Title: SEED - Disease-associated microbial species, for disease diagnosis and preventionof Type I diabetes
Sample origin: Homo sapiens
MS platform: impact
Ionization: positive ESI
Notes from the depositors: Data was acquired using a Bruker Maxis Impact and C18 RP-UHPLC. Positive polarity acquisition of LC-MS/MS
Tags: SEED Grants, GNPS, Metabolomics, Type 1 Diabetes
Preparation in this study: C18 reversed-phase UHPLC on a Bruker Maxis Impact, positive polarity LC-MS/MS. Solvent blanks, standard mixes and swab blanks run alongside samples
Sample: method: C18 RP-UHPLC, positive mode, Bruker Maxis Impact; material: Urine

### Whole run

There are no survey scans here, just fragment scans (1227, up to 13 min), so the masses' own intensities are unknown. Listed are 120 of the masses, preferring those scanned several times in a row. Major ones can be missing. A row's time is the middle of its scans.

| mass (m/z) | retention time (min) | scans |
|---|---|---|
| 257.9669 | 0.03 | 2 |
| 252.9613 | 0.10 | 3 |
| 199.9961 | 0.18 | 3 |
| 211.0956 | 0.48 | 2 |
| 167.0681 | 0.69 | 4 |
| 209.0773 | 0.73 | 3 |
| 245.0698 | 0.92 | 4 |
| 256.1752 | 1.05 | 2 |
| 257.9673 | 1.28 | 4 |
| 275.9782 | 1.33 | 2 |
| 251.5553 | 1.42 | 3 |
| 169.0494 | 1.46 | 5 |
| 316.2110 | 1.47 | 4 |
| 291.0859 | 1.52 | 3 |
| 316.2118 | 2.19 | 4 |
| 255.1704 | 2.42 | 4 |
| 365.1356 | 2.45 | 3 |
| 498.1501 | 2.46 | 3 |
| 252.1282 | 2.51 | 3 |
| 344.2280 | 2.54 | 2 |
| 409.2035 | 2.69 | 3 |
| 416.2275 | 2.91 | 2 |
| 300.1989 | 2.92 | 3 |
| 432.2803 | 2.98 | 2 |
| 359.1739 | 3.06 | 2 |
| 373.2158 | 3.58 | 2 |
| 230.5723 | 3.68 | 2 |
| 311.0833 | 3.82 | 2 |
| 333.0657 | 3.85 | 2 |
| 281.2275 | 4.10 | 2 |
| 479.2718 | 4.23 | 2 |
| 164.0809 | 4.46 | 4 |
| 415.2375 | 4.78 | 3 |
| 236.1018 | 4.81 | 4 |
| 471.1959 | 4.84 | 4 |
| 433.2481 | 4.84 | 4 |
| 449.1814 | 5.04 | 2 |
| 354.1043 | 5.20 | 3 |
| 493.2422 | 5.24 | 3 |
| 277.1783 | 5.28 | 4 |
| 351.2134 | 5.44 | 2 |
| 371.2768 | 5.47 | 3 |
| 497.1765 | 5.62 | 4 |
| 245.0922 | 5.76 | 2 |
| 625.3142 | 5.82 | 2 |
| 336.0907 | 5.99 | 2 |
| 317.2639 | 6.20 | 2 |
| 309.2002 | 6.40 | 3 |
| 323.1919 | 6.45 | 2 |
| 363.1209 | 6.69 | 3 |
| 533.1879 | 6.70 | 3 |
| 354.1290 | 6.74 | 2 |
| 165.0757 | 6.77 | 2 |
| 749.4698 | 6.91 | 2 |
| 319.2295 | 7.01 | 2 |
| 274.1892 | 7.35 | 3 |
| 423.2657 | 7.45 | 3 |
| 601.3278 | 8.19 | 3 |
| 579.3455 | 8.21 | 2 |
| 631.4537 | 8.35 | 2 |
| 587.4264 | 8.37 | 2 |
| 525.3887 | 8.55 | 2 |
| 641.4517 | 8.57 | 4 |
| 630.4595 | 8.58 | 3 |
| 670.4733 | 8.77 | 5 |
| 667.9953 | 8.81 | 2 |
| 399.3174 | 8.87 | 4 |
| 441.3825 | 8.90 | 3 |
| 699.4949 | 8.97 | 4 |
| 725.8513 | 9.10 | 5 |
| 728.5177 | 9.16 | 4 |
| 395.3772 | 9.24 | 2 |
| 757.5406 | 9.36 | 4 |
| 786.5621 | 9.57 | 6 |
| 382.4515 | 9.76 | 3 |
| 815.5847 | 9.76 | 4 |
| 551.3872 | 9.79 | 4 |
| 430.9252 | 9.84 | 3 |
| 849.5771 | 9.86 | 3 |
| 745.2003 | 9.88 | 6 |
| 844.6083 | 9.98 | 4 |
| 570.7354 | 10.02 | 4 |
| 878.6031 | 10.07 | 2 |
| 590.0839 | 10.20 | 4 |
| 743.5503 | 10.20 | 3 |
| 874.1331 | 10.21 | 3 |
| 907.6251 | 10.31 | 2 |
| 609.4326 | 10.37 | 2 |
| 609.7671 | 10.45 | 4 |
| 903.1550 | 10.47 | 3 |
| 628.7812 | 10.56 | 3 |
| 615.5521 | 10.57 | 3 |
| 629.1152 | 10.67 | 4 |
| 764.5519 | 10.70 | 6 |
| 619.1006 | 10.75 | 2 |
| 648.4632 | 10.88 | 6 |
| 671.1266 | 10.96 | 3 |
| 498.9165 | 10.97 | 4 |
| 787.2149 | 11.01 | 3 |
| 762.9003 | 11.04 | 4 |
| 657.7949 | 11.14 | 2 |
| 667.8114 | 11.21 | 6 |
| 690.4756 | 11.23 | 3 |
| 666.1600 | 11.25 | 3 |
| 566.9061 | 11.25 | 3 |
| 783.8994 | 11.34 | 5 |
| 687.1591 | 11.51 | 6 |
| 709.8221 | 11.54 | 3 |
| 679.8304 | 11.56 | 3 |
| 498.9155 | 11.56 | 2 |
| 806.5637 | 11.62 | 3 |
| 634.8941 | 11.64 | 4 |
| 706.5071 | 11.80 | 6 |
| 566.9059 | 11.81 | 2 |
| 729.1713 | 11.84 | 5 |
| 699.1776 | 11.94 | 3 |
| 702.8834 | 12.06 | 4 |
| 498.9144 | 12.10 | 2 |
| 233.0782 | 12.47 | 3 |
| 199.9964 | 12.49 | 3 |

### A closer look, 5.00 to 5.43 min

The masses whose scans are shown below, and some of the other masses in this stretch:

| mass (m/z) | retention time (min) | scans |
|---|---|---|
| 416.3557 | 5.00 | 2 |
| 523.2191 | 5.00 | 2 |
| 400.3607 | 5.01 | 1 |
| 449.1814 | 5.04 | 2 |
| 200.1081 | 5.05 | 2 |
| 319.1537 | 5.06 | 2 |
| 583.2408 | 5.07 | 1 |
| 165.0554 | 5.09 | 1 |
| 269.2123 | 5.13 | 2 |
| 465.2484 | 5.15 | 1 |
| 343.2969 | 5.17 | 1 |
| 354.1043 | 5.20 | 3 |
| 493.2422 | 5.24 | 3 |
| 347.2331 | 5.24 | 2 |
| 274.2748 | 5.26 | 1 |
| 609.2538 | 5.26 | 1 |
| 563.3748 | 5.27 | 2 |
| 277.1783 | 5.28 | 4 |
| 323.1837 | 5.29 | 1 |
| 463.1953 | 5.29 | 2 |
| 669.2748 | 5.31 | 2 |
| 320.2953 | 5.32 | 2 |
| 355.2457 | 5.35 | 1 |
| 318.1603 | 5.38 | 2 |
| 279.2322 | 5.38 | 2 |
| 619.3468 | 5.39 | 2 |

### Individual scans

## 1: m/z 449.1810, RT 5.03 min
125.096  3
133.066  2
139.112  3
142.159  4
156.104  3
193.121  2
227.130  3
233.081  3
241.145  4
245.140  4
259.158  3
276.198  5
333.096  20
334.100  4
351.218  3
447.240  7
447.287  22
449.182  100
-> Low-mass fragments fit 156.104 C8H14NO2+, 142.159 C9H20N+.

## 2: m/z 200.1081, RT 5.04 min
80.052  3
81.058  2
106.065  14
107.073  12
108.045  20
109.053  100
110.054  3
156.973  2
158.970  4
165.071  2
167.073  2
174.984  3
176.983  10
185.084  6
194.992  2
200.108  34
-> [M+H]+ of C13H13NO; a weak lead is 3-(4-methylanilino)phenol, Cc1ccc(Nc2cccc(O)c2)cc1 or something close to it. Likely class: Benzene and substituted derivatives.
Peak assignments:
  106.065: C7H8N+ (C6H6O lost)
  108.045: C6H6NO+ (C7H8 lost)
  200.108: C13H14NO+ (precursor)

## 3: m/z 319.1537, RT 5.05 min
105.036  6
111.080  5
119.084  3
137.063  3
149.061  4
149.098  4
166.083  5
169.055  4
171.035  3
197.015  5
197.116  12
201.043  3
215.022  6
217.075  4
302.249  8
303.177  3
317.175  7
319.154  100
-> Best ion formula, uncertain: C18H23O5+.

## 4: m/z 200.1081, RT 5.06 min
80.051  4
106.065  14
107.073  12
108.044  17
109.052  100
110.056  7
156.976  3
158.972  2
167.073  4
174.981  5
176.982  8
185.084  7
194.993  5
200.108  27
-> [M+H]+ of C13H13NO; a weak lead is 3-(4-methylanilino)phenol, Cc1ccc(Nc2cccc(O)c2)cc1 or something close to it. Likely class: Benzene and substituted derivatives.
Peak assignments:
  80.051: C5H6N+
  106.065: C7H8N+ (C6H6O lost)
  108.044: C6H6NO+ (C7H8 lost)
  200.108: C13H14NO+ (precursor)

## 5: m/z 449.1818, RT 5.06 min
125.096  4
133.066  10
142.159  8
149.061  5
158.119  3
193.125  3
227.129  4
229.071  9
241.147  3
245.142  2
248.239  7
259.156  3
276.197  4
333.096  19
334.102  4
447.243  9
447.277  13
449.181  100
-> Low-mass fragments fit 142.159 C9H20N+.

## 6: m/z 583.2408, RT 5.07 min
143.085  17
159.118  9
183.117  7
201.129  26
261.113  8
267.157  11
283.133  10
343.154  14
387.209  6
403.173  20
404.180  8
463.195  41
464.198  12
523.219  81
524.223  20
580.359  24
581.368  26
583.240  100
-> Best ion formula, uncertain: C26H40NaO13+.
Peak assignments:
  143.085: C11H11+
  159.118: C12H15+
  183.117: C14H15+
  201.129: C14H17O+
  261.113: C15H17O4+
  343.154: C18H24NaO5+
  403.173: C20H28NaO7+
  583.240: C26H40NaO13+ (precursor)

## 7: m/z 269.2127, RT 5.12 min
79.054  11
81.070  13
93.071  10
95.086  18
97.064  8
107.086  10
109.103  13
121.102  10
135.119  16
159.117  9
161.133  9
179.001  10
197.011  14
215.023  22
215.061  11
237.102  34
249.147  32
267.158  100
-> Low-mass fragments fit 121.102 C9H13+, 93.071 C7H9+.

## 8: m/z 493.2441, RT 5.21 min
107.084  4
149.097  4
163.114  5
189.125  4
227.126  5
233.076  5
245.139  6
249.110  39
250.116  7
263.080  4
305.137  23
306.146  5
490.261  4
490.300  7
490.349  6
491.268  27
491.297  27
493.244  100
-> Best ion formula, uncertain: C24H38NaO9+. This scan alone may not settle the call.
Peak assignments:
  149.097: C10H13O+
  163.114: C11H15O+
  245.139: C12H21O5+
  493.244: C24H38NaO9+ (precursor)

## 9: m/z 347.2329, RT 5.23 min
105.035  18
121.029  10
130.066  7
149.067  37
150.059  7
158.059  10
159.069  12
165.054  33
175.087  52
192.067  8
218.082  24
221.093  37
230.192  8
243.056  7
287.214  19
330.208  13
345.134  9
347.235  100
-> Best ion formula, uncertain: C20H31N2O3+.
Peak assignments:
  105.035: C7H5O+
  121.029: C7H5O2+
  130.066: C9H8N+
  158.059: C10H8NO+
  165.054: C9H9O3+
  175.087: C10H11N2O+
  192.067: C10H10NO3+
  218.082: C12H12NO3+
  221.093: C11H13N2O3+
  230.192: C16H24N+
  287.214: C18H27N2O+ (C2H4O2 lost)
  330.208: C20H28NO3+ (NH3 lost)
  347.235: C20H31N2O3+ (precursor)

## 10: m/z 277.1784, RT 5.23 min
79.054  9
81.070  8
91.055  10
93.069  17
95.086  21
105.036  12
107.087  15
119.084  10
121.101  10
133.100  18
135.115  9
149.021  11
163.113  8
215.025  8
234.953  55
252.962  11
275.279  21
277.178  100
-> Best ion formula, uncertain: C17H25O3+. This scan alone may not settle the call.
Peak assignments:
  79.054: C6H7+
  81.070: C6H9+
  91.055: C7H7+
  93.069: C7H9+
  95.086: C7H11+
  105.036: C7H5O+
  107.087: C8H11+
  119.084: C9H11+
  121.101: C9H13+
  133.100: C10H13+
  135.115: C10H15+
  163.113: C11H15O+
  277.178: C17H25O3+ (precursor)

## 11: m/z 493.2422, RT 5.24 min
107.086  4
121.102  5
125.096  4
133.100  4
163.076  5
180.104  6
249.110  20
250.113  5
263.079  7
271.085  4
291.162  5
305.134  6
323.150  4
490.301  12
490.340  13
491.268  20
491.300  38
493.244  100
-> Best ion formula, uncertain: C24H38NaO9+. This scan alone may not settle the call.

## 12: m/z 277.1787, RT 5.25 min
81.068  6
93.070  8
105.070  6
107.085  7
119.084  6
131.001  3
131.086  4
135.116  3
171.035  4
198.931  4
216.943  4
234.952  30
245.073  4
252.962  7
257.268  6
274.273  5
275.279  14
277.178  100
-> Best ion formula, uncertain: C17H25O3+. This scan alone may not settle the call.

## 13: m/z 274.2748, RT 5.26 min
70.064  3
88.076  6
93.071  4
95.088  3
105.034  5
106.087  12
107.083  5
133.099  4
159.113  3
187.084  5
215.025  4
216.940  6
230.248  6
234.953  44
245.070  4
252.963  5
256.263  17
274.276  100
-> Best ion formula, uncertain: C16H36NO2+.

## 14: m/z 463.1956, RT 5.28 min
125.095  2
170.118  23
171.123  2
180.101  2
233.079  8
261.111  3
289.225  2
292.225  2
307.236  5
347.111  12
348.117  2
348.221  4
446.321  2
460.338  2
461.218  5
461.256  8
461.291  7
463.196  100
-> Best ion formula, uncertain: C22H32NaO9+. This scan alone may not settle the call.

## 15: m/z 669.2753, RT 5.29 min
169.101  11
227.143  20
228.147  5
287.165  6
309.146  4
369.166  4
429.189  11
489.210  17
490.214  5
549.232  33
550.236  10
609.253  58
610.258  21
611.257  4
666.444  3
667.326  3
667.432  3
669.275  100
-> Best ion formula, uncertain: C30H46NaO15+. This scan alone may not settle the call.
Peak assignments:
  169.101: C13H13+
  369.166: C20H26NaO5+
  429.189: C22H30NaO7+
  489.210: C24H34NaO9+
  609.253: C28H42NaO13+ (C2H4O2 lost)
  669.275: C30H46NaO15+ (precursor)

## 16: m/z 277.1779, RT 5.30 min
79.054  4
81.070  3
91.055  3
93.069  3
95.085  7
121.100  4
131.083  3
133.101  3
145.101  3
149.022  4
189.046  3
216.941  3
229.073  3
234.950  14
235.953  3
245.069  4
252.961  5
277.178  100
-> Best ion formula, uncertain: C17H25O3+. This scan alone may not settle the call.

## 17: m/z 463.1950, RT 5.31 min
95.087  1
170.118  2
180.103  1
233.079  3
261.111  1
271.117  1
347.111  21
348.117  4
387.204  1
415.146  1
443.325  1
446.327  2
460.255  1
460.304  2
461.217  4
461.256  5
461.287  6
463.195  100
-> Best ion formula, uncertain: C22H32NaO9+. This scan alone may not settle the call.
Peak assignments:
  95.087: C7H11+
  347.111: C16H20NaO7+
  387.204: C19H31O8+ (C3HNaO lost)
  463.195: C22H32NaO9+ (precursor)

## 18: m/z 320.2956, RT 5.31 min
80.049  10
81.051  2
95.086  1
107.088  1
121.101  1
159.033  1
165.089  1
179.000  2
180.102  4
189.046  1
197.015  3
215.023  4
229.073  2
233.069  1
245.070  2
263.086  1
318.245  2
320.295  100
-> Ion formula C21H38NO+; adduct and structure open. This scan alone may not settle the call.

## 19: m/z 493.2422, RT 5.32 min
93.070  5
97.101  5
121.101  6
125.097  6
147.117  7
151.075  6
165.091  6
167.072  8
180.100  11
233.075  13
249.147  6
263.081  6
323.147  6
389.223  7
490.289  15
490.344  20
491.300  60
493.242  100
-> Best ion formula, uncertain: C24H38NaO9+. This scan alone may not settle the call.

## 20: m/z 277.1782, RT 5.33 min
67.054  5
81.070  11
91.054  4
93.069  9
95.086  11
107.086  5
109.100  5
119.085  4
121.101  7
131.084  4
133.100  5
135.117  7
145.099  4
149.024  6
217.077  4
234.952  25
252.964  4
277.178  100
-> Best ion formula, uncertain: C17H25O3+. This scan alone may not settle the call.
Peak assignments:
  67.054: C5H7+
  81.070: C6H9+
  91.054: C7H7+
  93.069: C7H9+
  95.086: C7H11+
  107.086: C8H11+
  109.100: C8H13+
  119.085: C9H11+
  121.101: C9H13+
  133.100: C10H13+
  135.117: C10H15+
  145.099: C11H13+
  149.024: C8H5O3+
  277.178: C17H25O3+ (precursor)

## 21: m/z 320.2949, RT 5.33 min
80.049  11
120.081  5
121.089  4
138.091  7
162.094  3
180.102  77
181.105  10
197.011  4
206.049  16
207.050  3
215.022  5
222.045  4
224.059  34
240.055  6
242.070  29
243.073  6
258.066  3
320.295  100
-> Best ion formula, uncertain: C21H38NO+. This scan alone may not settle the call. Much of the strong signal is not assigned to this ion.

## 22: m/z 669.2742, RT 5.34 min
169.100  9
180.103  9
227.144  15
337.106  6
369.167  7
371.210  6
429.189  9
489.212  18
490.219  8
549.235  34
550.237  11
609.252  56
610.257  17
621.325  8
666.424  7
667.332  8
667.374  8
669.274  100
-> Ion C30H46NaO15+, likely [M+Na]+ of C30H46O15; structure open.
Peak assignments:
  227.144: C16H19O+
  369.167: C20H26NaO5+
  371.210: C19H31O7+
  429.189: C22H30NaO7+
  489.212: C24H34NaO9+
  609.252: C28H42NaO13+ (C2H4O2 lost)
  669.274: C30H46NaO15+ (precursor)

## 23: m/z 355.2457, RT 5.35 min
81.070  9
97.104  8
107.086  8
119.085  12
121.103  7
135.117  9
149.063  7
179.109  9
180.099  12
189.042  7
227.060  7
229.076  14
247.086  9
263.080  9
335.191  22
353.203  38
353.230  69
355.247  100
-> Best ion formula, uncertain: C20H35O5+. This scan alone may not settle the call.

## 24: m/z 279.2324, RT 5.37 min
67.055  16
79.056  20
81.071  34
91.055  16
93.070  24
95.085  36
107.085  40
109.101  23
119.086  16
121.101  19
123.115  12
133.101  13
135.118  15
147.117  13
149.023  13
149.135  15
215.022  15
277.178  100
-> Best ion formula, uncertain: C18H31O2+.
Peak assignments:
  67.055: C5H7+
  79.056: C6H7+
  81.071: C6H9+
  91.055: C7H7+
  93.070: C7H9+
  95.085: C7H11+
  107.085: C8H11+
  109.101: C8H13+
  119.086: C9H11+
  121.101: C9H13+
  123.115: C9H15+
  133.101: C10H13+
  135.118: C10H15+
  147.117: C11H15+

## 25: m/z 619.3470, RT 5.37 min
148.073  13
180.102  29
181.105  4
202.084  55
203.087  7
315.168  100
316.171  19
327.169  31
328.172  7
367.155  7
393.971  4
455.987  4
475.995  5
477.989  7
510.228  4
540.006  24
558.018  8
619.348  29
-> Likely Stercobilinogen, CCC1C(=O)NC(Cc2[nH]c(Cc3[nH]c(CC4NC(=O)C(C)C4CC)c(C)c3CCC(=O)O)c(CCC(=O)O)c2C)C1C (C33H48N4O6, [M+Na]+).
Peak assignments:
  180.102: C10H14NO2+
  619.348: C33H48N4NaO6+ (precursor)
Structure candidates for C33H48N4O6 [M+Na]+, most likely first:
  Stercobilinogen, CCC1C(=O)NC(Cc2[nH]c(Cc3[nH]c(CC4NC(=O)C(C)C4CC)c(C)c3CCC(=O)O)c(CCC(=O)O)c2C)C1C (70%)
  other (30%)

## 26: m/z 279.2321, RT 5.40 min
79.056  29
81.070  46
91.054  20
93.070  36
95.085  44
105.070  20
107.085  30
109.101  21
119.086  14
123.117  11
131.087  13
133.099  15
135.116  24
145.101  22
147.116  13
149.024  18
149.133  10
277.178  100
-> Best ion formula, uncertain: C18H31O2+.
Peak assignments:
  79.056: C6H7+
  81.070: C6H9+
  91.054: C7H7+
  93.070: C7H9+
  95.085: C7H11+
  105.070: C8H9+
  107.085: C8H11+
  109.101: C8H13+
  119.086: C9H11+
  123.117: C9H15+
  131.087: C10H11+
  135.116: C10H15+
  145.101: C11H13+
  147.116: C11H15+
  149.133: C11H17+

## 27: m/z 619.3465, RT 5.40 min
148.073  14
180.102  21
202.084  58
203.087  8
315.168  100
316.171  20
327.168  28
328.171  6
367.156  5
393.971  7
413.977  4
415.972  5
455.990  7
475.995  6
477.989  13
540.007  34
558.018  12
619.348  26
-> [M+Na]+ of C33H48N4O6; best candidate, uncertain: Stercobilinogen, CCC1C(=O)NC(Cc2[nH]c(Cc3[nH]c(CC4NC(=O)C(C)C4CC)c(C)c3CCC(=O)O)c(CCC(=O)O)c2C)C1C. This scan alone may not settle the call.
Structure candidates for C33H48N4O6 [M+Na]+, most likely first:
  Stercobilinogen, CCC1C(=O)NC(Cc2[nH]c(Cc3[nH]c(CC4NC(=O)C(C)C4CC)c(C)c3CCC(=O)O)c(CCC(=O)O)c2C)C1C (66%)
  other (34%)

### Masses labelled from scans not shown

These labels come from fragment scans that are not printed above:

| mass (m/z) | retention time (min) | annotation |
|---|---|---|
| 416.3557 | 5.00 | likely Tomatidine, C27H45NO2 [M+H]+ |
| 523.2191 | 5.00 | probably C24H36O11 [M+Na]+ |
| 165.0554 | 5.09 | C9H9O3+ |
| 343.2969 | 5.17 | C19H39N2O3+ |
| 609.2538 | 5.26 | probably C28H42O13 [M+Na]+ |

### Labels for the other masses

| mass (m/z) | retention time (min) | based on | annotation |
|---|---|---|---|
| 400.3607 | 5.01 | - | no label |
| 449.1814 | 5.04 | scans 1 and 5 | no label |
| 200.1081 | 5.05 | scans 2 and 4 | tentatively 3-(4-methylanilino)phenol or an isomer, C13H13NO [M+H]+ |
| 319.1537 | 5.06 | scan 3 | tentatively C18H23O5+ |
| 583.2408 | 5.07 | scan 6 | tentatively C26H40NaO13+ |
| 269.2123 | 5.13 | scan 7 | no label |
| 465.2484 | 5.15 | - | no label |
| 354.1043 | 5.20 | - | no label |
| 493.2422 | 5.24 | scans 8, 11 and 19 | tentatively C24H38NaO9+ |
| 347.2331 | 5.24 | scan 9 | tentatively C20H31N2O3+ |
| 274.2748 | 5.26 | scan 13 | tentatively C16H36NO2+ |
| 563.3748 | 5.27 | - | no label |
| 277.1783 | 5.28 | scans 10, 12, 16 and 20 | tentatively C17H25O3+ |
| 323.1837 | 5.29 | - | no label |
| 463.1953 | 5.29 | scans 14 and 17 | tentatively C22H32NaO9+ |
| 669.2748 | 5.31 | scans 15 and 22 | probably C30H46O15 [M+Na]+ |
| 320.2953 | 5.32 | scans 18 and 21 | probably C21H38NO+ |
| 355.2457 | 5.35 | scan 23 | tentatively C20H35O5+ |
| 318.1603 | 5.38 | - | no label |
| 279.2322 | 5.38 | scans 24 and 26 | tentatively C18H31O2+ |
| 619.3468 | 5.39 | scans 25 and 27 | likely Stercobilinogen, C33H48N4O6 [M+Na]+ |